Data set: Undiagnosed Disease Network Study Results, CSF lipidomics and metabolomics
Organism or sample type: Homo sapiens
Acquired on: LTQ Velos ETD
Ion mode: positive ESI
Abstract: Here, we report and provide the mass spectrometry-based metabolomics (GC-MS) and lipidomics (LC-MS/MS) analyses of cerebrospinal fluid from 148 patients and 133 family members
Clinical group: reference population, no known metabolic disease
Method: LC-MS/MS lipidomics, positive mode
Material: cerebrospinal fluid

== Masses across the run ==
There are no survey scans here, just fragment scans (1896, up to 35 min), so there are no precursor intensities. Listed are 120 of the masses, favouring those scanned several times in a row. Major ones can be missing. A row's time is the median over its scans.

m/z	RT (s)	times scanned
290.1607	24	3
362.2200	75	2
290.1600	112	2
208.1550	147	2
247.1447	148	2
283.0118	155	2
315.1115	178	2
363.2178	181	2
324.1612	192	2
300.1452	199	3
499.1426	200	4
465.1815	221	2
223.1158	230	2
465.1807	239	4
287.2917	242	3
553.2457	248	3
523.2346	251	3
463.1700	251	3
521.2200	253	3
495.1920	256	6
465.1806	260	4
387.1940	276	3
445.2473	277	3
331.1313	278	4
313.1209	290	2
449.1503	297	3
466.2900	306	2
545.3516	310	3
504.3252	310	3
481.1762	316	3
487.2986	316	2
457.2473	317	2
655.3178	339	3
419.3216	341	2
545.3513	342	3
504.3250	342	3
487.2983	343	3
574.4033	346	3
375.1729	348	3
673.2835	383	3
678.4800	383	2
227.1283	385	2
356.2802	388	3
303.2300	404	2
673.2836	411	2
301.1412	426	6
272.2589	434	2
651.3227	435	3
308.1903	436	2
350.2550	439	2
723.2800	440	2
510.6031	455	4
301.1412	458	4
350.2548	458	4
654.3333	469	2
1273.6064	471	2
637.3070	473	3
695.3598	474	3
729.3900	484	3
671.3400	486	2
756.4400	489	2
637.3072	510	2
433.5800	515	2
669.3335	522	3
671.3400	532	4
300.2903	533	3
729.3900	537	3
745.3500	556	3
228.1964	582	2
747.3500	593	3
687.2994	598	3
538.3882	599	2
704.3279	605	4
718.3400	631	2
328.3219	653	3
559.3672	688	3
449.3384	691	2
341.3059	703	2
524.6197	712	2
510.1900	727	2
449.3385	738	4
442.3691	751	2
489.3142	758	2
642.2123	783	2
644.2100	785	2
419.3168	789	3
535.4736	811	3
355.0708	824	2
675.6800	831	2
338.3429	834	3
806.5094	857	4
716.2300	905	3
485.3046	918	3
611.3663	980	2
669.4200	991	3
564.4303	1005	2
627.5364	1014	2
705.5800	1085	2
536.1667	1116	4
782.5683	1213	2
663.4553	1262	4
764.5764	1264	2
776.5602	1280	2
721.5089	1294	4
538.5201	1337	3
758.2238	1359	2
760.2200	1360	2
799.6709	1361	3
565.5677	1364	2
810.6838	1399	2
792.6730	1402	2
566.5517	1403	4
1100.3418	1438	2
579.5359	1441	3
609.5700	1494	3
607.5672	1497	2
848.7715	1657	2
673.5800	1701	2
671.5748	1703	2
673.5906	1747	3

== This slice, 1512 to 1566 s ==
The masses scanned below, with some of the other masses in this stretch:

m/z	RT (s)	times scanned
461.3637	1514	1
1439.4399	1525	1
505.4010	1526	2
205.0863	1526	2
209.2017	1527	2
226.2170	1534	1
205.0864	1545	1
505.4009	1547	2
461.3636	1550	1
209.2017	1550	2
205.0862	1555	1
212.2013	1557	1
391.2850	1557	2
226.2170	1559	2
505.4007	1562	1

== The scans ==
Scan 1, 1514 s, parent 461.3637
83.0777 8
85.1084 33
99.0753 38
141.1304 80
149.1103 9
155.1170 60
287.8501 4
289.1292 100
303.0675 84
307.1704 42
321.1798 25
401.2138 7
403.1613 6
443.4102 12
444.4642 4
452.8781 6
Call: Ion formula C29H49O4+; adduct and structure open. A better scan would help confirm this. Much of the strong signal is not assigned to this ion.

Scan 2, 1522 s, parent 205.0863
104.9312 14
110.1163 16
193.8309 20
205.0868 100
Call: Tentative composition C12H13O3+.

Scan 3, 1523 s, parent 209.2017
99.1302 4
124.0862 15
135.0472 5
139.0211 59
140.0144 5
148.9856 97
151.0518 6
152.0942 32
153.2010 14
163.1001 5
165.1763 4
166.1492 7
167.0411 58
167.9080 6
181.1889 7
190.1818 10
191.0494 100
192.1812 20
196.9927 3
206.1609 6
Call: Ion formula C13H25N2+; adduct and structure open. A better scan would help confirm this. Much of the strong signal is not assigned to this ion.

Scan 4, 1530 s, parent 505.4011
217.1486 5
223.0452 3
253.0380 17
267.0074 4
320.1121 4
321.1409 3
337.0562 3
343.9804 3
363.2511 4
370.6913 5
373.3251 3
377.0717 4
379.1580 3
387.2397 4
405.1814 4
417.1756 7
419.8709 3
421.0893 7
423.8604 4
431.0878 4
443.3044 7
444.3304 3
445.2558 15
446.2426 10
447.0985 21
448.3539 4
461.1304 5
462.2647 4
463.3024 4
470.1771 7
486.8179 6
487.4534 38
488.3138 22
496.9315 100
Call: Tentative composition C30H53N2O4+. A better scan would help confirm this. Much of the strong signal is not assigned to this ion.

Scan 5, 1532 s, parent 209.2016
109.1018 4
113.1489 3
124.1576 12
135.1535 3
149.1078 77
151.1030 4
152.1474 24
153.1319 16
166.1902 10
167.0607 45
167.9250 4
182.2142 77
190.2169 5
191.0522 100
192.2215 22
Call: Ion formula C13H25N2+; adduct and structure open. A better scan would help confirm this. Much of the strong signal is not assigned to this ion.

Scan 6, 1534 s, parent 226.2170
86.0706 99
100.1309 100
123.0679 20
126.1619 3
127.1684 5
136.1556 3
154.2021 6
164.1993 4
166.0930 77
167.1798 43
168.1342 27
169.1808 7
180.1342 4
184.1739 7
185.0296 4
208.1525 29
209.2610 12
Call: Tentative composition C14H28NO+. A better scan would help confirm this. Much of the strong signal is not assigned to this ion.

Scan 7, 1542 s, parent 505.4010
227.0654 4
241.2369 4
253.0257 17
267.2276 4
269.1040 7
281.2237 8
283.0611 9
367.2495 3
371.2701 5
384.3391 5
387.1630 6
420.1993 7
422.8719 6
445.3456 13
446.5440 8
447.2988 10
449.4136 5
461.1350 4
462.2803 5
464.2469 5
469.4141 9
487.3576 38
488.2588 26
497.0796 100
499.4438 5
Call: Tentative composition C30H53N2O4+. A better scan would help confirm this.

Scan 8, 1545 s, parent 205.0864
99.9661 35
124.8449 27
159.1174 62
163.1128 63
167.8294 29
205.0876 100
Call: Tentative composition C12H13O3+. A better scan would help confirm this.

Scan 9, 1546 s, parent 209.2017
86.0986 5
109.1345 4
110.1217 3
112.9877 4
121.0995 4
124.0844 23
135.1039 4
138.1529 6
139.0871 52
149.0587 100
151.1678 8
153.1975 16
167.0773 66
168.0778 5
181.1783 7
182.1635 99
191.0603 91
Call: Ion formula C13H25N2+; adduct and structure open. A better scan would help confirm this. Much of the strong signal is not assigned to this ion.

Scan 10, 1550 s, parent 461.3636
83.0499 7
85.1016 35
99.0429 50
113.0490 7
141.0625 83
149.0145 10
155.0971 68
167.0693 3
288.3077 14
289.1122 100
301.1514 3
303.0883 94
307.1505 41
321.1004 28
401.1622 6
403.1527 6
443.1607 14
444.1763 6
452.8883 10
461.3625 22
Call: Ion formula C29H49O4+; adduct and structure open. A better scan would help confirm this. Much of the strong signal is not assigned to this ion.

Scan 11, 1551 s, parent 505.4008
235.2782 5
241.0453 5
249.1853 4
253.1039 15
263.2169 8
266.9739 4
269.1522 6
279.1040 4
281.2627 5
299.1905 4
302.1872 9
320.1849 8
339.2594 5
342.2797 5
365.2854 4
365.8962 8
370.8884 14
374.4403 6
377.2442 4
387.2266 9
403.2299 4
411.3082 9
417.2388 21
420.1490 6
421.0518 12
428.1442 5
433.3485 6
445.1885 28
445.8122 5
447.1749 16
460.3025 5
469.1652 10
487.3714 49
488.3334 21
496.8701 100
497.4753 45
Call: Tentative composition C30H53N2O4+. A better scan would help confirm this. Much of the strong signal is not assigned to this ion.

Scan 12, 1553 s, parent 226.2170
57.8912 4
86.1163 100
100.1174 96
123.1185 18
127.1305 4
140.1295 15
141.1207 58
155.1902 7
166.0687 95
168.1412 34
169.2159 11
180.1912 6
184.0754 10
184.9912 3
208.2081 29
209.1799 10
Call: Tentative composition C14H28NO+. A better scan would help confirm this. Much of the strong signal is not assigned to this ion.

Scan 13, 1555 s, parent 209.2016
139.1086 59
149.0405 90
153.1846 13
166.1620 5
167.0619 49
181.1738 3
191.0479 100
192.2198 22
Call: Reads as siloxane background ion. A better scan would help confirm this. Confidence 0.93.

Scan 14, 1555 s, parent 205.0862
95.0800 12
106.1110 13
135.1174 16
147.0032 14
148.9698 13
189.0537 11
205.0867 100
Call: Ion formula C12H13O3+; adduct and structure open. A better scan would help confirm this.

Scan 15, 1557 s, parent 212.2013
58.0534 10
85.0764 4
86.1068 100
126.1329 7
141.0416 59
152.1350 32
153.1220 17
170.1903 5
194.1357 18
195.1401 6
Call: Tentative composition C13H26NO+. A better scan would help confirm this. Much of the strong signal is not assigned to this ion.

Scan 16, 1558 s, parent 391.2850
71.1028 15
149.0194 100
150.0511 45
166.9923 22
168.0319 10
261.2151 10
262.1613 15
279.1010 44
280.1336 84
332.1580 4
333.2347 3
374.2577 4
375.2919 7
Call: Tentative composition C24H39O4+. Much of the strong signal is not assigned to this ion.

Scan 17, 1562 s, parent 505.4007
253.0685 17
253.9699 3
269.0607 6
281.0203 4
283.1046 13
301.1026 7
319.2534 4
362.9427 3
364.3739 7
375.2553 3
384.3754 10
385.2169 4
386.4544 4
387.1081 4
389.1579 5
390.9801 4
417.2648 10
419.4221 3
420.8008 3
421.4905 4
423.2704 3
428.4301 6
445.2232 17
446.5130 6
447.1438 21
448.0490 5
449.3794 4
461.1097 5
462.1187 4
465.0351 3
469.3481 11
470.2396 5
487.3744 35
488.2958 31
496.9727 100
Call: Tentative composition C30H53N2O4+. A better scan would help confirm this. Much of the strong signal is not assigned to this ion.

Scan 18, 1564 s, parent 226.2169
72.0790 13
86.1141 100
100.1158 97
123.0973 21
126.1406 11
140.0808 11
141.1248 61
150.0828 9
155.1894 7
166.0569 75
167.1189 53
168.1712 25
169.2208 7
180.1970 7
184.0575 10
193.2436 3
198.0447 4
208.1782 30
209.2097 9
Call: Tentative composition C14H28NO+. A better scan would help confirm this. Much of the strong signal is not assigned to this ion.

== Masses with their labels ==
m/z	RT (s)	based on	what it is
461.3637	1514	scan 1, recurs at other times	probably C29H49O4+ (the spectrum may be mixed) (perhaps background, or a peak's tail)
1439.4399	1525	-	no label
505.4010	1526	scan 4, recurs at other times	tentatively C30H53N2O4+ (the spectrum may be mixed) (perhaps background, or a peak's tail)
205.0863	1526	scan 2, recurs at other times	tentatively C12H13O3+ (perhaps background, or a peak's tail)
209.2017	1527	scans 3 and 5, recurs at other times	probably C13H25N2+ (the spectrum may be mixed) (perhaps background, or a peak's tail)
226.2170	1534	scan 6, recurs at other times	tentatively C14H28NO+ (the spectrum may be mixed) (perhaps background, or a peak's tail)
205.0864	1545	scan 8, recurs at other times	tentatively C12H13O3+ (perhaps background, or a peak's tail)
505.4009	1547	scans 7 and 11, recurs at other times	tentatively C30H53N2O4+ (perhaps background, or a peak's tail)
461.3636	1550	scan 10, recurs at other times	probably C29H49O4+ (the spectrum may be mixed) (perhaps background, or a peak's tail)
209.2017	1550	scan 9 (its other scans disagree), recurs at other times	probably C13H25N2+ (the spectrum may be mixed) (perhaps background, or a peak's tail)
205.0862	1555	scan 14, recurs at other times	probably C12H13O3+ (perhaps background, or a peak's tail)
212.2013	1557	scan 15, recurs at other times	tentatively C13H26NO+ (the spectrum may be mixed) (perhaps background, or a peak's tail)
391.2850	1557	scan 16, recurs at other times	tentatively C24H39O4+ (the spectrum may be mixed) (perhaps background, or a peak's tail)
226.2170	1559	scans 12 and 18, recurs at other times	tentatively C14H28NO+ (the spectrum may be mixed) (perhaps background, or a peak's tail)
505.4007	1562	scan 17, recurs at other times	tentatively C30H53N2O4+ (the spectrum may be mixed) (perhaps background, or a peak's tail)